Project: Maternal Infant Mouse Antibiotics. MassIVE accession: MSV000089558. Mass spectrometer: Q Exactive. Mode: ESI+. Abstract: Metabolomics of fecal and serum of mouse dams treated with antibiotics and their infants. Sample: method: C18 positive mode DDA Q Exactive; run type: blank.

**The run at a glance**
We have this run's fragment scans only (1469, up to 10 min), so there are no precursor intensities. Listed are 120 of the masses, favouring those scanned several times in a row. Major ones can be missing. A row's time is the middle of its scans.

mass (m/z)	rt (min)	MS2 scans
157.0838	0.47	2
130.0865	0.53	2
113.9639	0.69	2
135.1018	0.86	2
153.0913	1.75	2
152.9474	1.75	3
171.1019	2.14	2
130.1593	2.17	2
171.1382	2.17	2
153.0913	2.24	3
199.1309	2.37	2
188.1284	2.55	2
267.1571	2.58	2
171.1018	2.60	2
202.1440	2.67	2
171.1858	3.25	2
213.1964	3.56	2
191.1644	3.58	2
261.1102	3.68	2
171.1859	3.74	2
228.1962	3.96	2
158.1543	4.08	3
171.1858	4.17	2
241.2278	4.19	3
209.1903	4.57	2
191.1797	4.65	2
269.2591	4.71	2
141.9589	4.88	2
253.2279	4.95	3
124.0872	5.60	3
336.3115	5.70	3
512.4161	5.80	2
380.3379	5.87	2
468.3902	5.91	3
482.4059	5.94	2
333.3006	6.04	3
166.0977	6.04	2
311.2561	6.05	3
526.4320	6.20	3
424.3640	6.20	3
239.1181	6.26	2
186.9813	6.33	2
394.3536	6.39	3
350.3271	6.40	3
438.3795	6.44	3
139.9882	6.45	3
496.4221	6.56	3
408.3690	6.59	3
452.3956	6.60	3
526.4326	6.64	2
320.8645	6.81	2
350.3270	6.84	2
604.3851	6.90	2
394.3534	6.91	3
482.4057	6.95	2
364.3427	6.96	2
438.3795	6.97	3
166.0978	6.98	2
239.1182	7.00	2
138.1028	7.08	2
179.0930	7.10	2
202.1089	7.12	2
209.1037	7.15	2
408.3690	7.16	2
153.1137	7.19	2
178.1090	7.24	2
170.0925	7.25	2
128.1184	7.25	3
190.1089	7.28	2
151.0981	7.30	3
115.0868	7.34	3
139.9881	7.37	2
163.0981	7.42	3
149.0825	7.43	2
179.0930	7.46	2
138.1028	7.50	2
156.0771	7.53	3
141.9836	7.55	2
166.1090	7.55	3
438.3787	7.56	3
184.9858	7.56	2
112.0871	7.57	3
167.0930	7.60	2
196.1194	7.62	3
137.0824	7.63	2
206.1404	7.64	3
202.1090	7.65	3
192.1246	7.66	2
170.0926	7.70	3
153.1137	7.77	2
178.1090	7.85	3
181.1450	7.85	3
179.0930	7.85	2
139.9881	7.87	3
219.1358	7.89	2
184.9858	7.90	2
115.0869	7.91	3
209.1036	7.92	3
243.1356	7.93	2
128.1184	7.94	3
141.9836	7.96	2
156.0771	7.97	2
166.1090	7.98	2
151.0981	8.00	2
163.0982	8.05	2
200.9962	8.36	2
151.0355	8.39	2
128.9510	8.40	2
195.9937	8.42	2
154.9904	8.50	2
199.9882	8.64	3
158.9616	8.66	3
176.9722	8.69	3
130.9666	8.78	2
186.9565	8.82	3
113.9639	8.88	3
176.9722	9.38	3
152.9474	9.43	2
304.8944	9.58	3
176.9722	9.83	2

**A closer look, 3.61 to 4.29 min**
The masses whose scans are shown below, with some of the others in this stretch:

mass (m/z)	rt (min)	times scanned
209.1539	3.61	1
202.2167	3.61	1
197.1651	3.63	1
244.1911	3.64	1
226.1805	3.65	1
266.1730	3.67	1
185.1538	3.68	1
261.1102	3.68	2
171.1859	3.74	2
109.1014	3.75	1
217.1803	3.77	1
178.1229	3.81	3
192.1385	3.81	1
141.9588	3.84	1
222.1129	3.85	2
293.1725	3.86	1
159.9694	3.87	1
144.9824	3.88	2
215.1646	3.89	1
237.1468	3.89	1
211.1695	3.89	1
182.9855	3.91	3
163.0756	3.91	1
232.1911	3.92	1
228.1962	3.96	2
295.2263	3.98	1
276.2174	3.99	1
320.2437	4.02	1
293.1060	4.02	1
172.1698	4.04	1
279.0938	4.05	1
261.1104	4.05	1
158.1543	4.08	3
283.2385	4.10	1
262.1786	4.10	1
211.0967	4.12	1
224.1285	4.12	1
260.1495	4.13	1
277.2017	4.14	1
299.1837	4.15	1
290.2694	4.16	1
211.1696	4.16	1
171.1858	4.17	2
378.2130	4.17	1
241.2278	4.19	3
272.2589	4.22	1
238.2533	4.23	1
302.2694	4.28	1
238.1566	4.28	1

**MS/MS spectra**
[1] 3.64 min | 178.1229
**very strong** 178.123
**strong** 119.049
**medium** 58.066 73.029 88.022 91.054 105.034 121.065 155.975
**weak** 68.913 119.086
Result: Composition C11H16NO+; not identified further.
Candidates for C11H16NO [M]+, with the chance of each: trimethyl(phenacyl)azanium, C[N+](C)(C)CC(=O)c1ccccc1 40%; (2-formylphenyl)methyl-trimethylazanium, C[N+](C)(C)Cc1ccccc1C=O 14%; (3-formylphenyl)methyl-trimethylazanium, C[N+](C)(C)Cc1cccc(C=O)c1 10%; (4-formylphenyl)methyl-trimethylazanium, C[N+](C)(C)Cc1ccc(C=O)cc1 3%; none of these 33%
Annotated peaks: 58.066 C3H8N+ (C8H8O lost); 91.054 C7H7+ (C4H9NO lost); 105.034 C7H5O+ (C4H11N lost); 119.049 C8H7O+ (C3H9N lost); 119.086 C9H11+ (C2H5NO lost); 121.065 C8H9O+ (C3H7N lost); 178.123 C11H16NO+ precursor

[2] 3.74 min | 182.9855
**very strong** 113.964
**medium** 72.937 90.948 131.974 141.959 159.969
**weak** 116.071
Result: Likely inorganic or metal-containing ion.

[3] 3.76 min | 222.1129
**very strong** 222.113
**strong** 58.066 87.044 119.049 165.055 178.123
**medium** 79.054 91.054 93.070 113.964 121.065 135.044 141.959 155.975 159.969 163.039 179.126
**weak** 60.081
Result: Composition C12H16NO3+; not identified further.
Annotated peaks: 58.066 C3H8N+ (C9H8O3 lost); 60.081 C3H10N+ (C9H6O3 lost); 79.054 C6H7+ (C6H9NO3 lost); 87.044 C4H7O2+ (C8H9NO lost); 91.054 C7H7+ (C5H9NO3 lost); 93.070 C7H9+ (C5H7NO3 lost); 119.049 C8H7O+ (C4H9NO2 lost); 121.065 C8H9O+ (C4H7NO2 lost); 135.044 C8H7O2+ (C4H9NO lost); 163.039 C9H7O3+ (C3H9N lost); 165.055 C9H9O3+ (C3H7N lost); 178.123 C11H16NO+ (CO2 lost); 222.113 C12H16NO3+ precursor

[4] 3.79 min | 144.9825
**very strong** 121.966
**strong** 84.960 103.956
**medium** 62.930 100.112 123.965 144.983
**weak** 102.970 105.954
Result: Likely inorganic or metal-containing ion.

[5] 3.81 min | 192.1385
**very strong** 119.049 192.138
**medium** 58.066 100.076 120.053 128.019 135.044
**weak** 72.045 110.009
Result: Composition C12H18NO+; not identified further. Likely class: Benzene and substituted derivatives.
Annotated peaks: 58.066 C3H8N+ (C9H10O lost); 72.045 C3H6NO+ (C9H12 lost); 100.076 C5H10NO+ (C7H8 lost); 119.049 C8H7O+ (C4H11N lost); 192.138 C12H18NO+ precursor

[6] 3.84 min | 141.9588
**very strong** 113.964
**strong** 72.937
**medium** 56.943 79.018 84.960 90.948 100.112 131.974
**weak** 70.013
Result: Likely inorganic or metal-containing ion.

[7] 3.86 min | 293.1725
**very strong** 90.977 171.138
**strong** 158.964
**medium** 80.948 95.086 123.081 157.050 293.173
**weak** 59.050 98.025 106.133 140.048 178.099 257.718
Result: Best ion formula, uncertain: C15H26NaO4+. Another ion of the same compound would help confirm this. Much of the strong signal is not assigned to this ion.

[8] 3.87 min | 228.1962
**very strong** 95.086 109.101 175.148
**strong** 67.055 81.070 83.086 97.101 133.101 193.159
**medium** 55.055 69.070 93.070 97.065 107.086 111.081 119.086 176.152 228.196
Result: Composition C13H26NO2+; not identified further. Likely class: Fatty Acyls.
Annotated peaks: 55.055 C4H7+ (C9H19NO2 lost); 67.055 C5H7+ (C8H19NO2 lost); 69.070 C5H9+ (C8H17NO2 lost); 81.070 C6H9+ (C7H17NO2 lost); 83.086 C6H11+ (C7H15NO2 lost); 93.070 C7H9+; 95.086 C7H11+ (C6H15NO2 lost); 97.065 C6H9O+ (C7H17NO lost); 97.101 C7H13+ (C6H13NO2 lost); 107.086 C8H11+; 109.101 C8H13+ (C5H13NO2 lost); 111.081 C7H11O+ (C6H15NO lost); 119.086 C9H11+; 133.101 C10H13+; 175.148 C13H19+ (2 H2O + NH3 lost); 193.159 C13H21O+ (H2O + NH3 lost); 228.196 C13H26NO2+ precursor

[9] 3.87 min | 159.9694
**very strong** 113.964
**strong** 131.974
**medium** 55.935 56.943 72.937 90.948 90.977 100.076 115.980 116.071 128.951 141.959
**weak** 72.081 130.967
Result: Likely inorganic or metal-containing ion.

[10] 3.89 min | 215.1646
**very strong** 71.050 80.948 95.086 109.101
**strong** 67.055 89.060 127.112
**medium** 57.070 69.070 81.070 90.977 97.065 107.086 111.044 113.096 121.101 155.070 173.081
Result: Likely formula C12H22O3 ([M+H]+, ion C12H23O3+).
Annotated peaks: 57.070 C4H9+ (C8H14O3 lost); 67.055 C5H7+ (C7H16O3 lost); 69.070 C5H9+ (C7H14O3 lost); 71.050 C4H7O+ (C8H16O2 lost); 81.070 C6H9+ (C6H14O3 lost); 95.086 C7H11+ (C5H12O3 lost); 97.065 C6H9O+ (C6H14O2 lost); 107.086 C8H11+; 109.101 C8H13+ (C4H10O3 lost); 111.044 C6H7O2+; 113.096 C7H13O+ (C5H10O2 lost); 121.101 C9H13+; 127.112 C8H15O+ (C4H8O2 lost)

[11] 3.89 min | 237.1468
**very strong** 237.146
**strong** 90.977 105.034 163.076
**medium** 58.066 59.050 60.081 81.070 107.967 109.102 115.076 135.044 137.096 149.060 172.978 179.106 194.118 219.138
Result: Comes out with scan 10, and together they fit one molecule, C12H22O3, as [M+H]+ there and [M+Na]+ here. The ion is then C12H22NaO3+.

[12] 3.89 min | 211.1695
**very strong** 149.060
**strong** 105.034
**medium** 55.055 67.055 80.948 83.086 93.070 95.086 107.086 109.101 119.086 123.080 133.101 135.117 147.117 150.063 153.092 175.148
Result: Likely formula C13H22O2 ([M+H]+, ion C13H23O2+). Much of the strong signal is not assigned to this ion.

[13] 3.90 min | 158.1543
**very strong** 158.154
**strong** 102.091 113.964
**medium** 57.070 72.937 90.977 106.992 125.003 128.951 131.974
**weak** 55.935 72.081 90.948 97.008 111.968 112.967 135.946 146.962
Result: Composition C9H20NO+; not identified further.

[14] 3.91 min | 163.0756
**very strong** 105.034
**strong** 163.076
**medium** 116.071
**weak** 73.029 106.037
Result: Composition C10H11O2+; not identified further.
Candidates for C10H10O2 [M+H]+, with the chance of each: Benzoylacetone, CC(=O)CC(=O)c1ccccc1 48%; Allyl benzoate, C=CCOC(=O)c1ccccc1 10%; none of these 42%
Annotated peaks: 73.029 C3H5O2+ (C7H6 lost); 105.034 C7H5O+ (C3H6O lost); 163.076 C10H11O2+ precursor

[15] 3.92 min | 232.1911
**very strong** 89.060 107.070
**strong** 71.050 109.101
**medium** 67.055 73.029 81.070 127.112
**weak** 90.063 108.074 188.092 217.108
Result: Elutes with scan 10, and together they fit one molecule, C12H22O3, as [M+H]+ there and [M+NH4]+ here. The ion is then C12H26NO3+.
Annotated peaks: 67.055 C5H7+; 71.050 C4H7O+ (C8H19NO2 lost); 73.029 C3H5O2+ (C9H21NO lost); 81.070 C6H9+; 107.070 C4H11O3+ (C8H15N lost); 109.101 C8H13+; 127.112 C8H15O+ (C4H11NO2 lost)

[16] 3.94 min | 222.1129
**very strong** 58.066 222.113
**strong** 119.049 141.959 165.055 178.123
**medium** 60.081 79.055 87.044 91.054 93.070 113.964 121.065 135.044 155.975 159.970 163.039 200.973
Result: Composition C12H16NO3+; not identified further.
Annotated peaks: 58.066 C3H8N+ (C9H8O3 lost); 60.081 C3H10N+ (C9H6O3 lost); 79.055 C6H7+ (C6H9NO3 lost); 87.044 C4H7O2+ (C8H9NO lost); 91.054 C7H7+ (C5H9NO3 lost); 93.070 C7H9+ (C5H7NO3 lost); 119.049 C8H7O+ (C4H9NO2 lost); 121.065 C8H9O+ (C4H7NO2 lost); 135.044 C8H7O2+ (C4H9NO lost); 163.039 C9H7O3+ (C3H9N lost); 165.055 C9H9O3+ (C3H7N lost); 178.123 C11H16NO+ (CO2 lost); 222.113 C12H16NO3+ precursor

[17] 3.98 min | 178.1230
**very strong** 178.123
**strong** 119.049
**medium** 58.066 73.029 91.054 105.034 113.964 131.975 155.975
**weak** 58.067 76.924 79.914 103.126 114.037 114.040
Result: Composition C11H16NO+; not identified further.
Annotated peaks: 58.066 C3H8N+ (C8H8O lost); 91.054 C7H7+ (C4H9NO lost); 105.034 C7H5O+ (C4H11N lost); 119.049 C8H7O+ (C3H9N lost); 178.123 C11H16NO+ precursor

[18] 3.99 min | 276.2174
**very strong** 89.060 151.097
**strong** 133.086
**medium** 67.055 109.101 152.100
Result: Best ion formula, uncertain: C14H30NO4+.
Annotated peaks: 67.055 C5H7+; 109.101 C8H13+; 151.097 C6H15O4+ (C8H15N lost)

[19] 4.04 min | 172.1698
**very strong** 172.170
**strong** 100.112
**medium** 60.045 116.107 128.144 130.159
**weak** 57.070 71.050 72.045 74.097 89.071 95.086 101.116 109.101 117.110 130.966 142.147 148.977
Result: Likely formula C10H21NO ([M+H]+, ion C10H22NO+).
Candidates for C10H21NO [M+H]+, with the chance of each: N,N-Dibutylacetamide, CCCCN(CCCC)C(C)=O 18%; none of these 82%
Annotated peaks: 57.070 C4H9+ (C6H13NO lost); 60.045 C2H6NO+ (C8H16 lost); 71.050 C4H7O+ (C6H15N lost); 72.045 C3H6NO+ (C7H16 lost); 74.097 C4H12N+ (C6H10O lost); 95.086 C7H11+; 100.112 C6H14N+ (C4H8O lost); 109.101 C8H13+; 116.107 C6H14NO+ (C4H8 lost); 128.144 C8H18N+ (C2H4O lost); 130.159 C8H20N+ (C2H2O lost); 172.170 C10H22NO+ precursor

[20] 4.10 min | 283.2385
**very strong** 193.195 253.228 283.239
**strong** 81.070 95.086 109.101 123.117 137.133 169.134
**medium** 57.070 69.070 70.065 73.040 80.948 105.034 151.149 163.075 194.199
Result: Likely formula C16H30N2O2 ([M+H]+, ion C16H31N2O2+).
Annotated peaks: 57.070 C4H9+; 69.070 C5H9+; 70.065 C4H8N+; 73.040 C2H5N2O+; 81.070 C6H9+; 95.086 C7H11+ (C9H20N2O2 lost); 105.034 C7H5O+; 109.101 C8H13+ (C8H18N2O2 lost); 123.117 C9H15+ (C7H16N2O2 lost); 137.133 C10H17+ (C6H14N2O2 lost); 151.149 C11H19+ (C5H12N2O2 lost); 169.134 C9H17N2O+ (C7H14O lost); 193.195 C14H25+ (C2H6N2O2 lost); 253.228 C15H29N2O+ (CH2O lost); 283.239 C16H31N2O2+ precursor

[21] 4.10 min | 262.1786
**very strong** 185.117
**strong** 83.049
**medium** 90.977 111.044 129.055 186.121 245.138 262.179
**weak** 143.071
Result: Composition C14H25NNaO2+; not identified further. Another ion of the same compound would help confirm this.
Annotated peaks: 83.049 C5H7O+ (C9H18NNaO lost); 111.044 C6H7O2+ (C8H18NNa lost); 262.179 C14H25NNaO2+ precursor

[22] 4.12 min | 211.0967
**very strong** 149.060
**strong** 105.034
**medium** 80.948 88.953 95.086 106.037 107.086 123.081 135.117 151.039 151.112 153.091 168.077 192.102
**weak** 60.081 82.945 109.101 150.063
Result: Likely formula C11H14O4 ([M+H]+, ion C11H15O4+).
Candidates for C11H14O4 [M+H]+, with the chance of each: 2-(2-Hydroxyethoxy)ethyl benzoate, O=C(OCCOCCO)c1ccccc1 38%; 2-(methoxymethoxy)ethyl benzoate, COCOCCOC(=O)c1ccccc1 27%; none of these 35%
Annotated peaks: 95.086 C7H11+ (C4H4O4 lost); 105.034 C7H5O+ (C4H10O3 lost); 107.086 C8H11+ (C3H4O4 lost); 109.101 C8H13+ (C3H2O4 lost); 123.081 C8H11O+ (C3H4O3 lost); 149.060 C9H9O2+ (C2H6O2 lost); 151.039 C8H7O3+ (C3H8O lost); 153.091 C9H13O2+ (C2H2O2 lost)

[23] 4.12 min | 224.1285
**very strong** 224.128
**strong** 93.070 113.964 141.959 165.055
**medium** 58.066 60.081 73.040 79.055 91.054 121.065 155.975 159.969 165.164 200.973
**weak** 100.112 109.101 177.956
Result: Composition C12H18NO3+; not identified further.
Annotated peaks: 58.066 C3H8N+ (C9H10O3 lost); 60.081 C3H10N+ (C9H8O3 lost); 79.055 C6H7+ (C6H11NO3 lost); 91.054 C7H7+ (C5H11NO3 lost); 93.070 C7H9+ (C5H9NO3 lost); 100.112 C6H14N+ (C6H4O3 lost); 109.101 C8H13+ (C4H5NO3 lost); 121.065 C8H9O+ (C4H9NO2 lost); 165.055 C9H9O3+ (C3H9N lost); 224.128 C12H18NO3+ precursor

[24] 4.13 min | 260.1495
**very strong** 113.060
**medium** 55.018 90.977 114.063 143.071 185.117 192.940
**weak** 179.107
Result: [M+NH4]+ of C12H18O5; best candidate, uncertain: C=C(C)C(=O)OCCOCCOC(=O)C(=C)C.
Candidates for C12H18O5 [M+NH4]+, with the chance of each: C=C(C)C(=O)OCCOCCOC(=O)C(=C)C 51%; none of these 49%
Annotated peaks: 55.018 C3H3O+; 113.060 C6H9O2+ (C6H13NO3 lost); 143.071 C7H11O3+ (C5H11NO2 lost); 179.107 C11H15O2+; 185.117 C10H17O3+ (C2H5NO2 lost)

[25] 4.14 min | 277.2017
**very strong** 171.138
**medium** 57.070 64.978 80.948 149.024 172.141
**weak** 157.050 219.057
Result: Likely formula C14H28O5 ([M+H]+, ion C14H29O5+). Likely class: Fatty Acyls.
Candidates for C14H28O5 [M+H]+, with the chance of each: 2-[2-(2-hydroxyethoxy)ethoxy]ethyl octanoate, CCCCCCCC(=O)OCCOCCOCCO 58%; none of these 42%
Annotated peaks: 57.070 C4H9+; 171.138 C10H19O2+ (C4H10O3 lost)

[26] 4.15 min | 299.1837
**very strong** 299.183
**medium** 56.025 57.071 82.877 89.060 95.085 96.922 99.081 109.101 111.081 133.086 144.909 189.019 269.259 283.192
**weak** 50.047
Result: Comes out with scan 25, and together they fit one molecule, C14H28O5, as [M+H]+ there and [M+Na]+ here. So this ion is probably C14H28NaO5+.
Annotated peaks: 57.071 C4H9+; 89.060 C4H9O2+; 95.085 C7H11+; 99.081 C6H11O+; 109.101 C8H13+; 111.081 C7H11O+; 133.086 C6H13O3+ (C8H15NaO2 lost); 299.183 C14H28NaO5+ precursor

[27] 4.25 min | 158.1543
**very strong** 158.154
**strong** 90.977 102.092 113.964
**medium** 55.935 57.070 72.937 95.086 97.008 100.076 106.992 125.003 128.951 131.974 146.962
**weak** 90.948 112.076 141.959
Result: Best ion formula, uncertain: C9H20NO+. This scan alone may not settle the call. Much of the strong signal is not assigned to this ion.

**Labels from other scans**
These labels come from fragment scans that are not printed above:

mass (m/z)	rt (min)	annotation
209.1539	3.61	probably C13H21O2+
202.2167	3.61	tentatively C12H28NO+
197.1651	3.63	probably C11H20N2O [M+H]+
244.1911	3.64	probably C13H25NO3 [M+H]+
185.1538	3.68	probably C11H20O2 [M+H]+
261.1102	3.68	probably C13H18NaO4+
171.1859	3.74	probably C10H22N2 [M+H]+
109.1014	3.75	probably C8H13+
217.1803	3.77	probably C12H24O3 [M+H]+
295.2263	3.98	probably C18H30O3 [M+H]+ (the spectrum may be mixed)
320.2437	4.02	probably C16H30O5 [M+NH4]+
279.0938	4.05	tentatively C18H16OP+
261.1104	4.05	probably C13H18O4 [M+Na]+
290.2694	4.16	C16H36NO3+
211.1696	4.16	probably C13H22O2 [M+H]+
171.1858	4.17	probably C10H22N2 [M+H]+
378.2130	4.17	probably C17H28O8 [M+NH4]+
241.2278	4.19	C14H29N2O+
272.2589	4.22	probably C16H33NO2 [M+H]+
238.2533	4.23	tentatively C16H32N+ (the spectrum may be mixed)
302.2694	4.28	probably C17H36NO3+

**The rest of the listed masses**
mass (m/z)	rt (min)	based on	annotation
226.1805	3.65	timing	probably [M+H-H2O]+ of the molecule that gives 244.1911 (C13H25NO3)
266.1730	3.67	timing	probably [M+Na]+ of the molecule that gives 244.1911 (C13H25NO3)
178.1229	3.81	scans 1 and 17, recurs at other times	C11H16NO+ (perhaps background, or a peak's tail)
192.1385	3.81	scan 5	C12H18NO+
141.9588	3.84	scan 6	probably an inorganic or metal-containing ion
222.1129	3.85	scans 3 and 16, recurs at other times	C12H16NO3+ (perhaps background, or a peak's tail)
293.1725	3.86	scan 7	tentatively C15H26NaO4+ (the spectrum may be mixed)
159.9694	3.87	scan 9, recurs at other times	probably an inorganic or metal-containing ion (perhaps background, or a peak's tail)
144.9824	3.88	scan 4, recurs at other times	probably an inorganic or metal-containing ion (perhaps background, or a peak's tail)
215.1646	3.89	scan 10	probably C12H22O3 [M+H]+
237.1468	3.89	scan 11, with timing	probably [M+Na]+ of the molecule that gives 215.1646 (C12H22O3)
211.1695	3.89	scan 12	probably C13H22O2 [M+H]+ (the spectrum may be mixed)
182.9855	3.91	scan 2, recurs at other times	probably an inorganic or metal-containing ion (perhaps background, or a peak's tail)
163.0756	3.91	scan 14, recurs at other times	C10H11O2+ (perhaps background, or a peak's tail)
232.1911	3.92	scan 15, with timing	probably [M+NH4]+ of the molecule that gives 215.1646 (C12H22O3)
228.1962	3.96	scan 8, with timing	probably [M+NH4]+ of the molecule that gives 211.1695 (C13H22O2)
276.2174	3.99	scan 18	tentatively C14H30NO4+
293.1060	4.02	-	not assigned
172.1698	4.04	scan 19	probably C10H21NO [M+H]+
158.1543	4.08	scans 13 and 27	probably C9H20NO+
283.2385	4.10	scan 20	probably C16H30N2O2 [M+H]+
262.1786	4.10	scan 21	probably C14H25NNaO2+
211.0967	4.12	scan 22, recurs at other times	probably C11H14O4 [M+H]+ (perhaps background, or a peak's tail)
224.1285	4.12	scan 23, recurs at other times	C12H18NO3+ (perhaps background, or a peak's tail)
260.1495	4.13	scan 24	tentatively C=C(C)C(=O)OCCOCCOC(=O)C(=C)C, C12H18O5 [M+NH4]+, usually a lab contaminant
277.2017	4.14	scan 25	probably C14H28O5 [M+H]+
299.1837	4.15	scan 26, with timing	probably [M+Na]+ of the molecule that gives 277.2017 (C14H28O5)
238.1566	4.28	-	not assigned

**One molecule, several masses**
- At 3.64 min, 3 masses probably come from one molecule, C13H25NO3: 244.1911 [M+H]+, 266.1730 [M+Na]+ and 226.1805 [M+H-H2O]+.
- At 3.89 min, 3 masses probably come from one molecule, C12H22O3: 215.1646 [M+H]+, 237.1468 [M+Na]+ and 232.1911 [M+NH4]+.
- At 3.89 min, 2 masses probably come from one molecule, C13H22O2: 211.1695 [M+H]+ and 228.1962 [M+NH4]+.
- At 4.14 min, 2 masses probably come from one molecule, C14H28O5: 277.2017 [M+H]+ and 299.1837 [M+Na]+.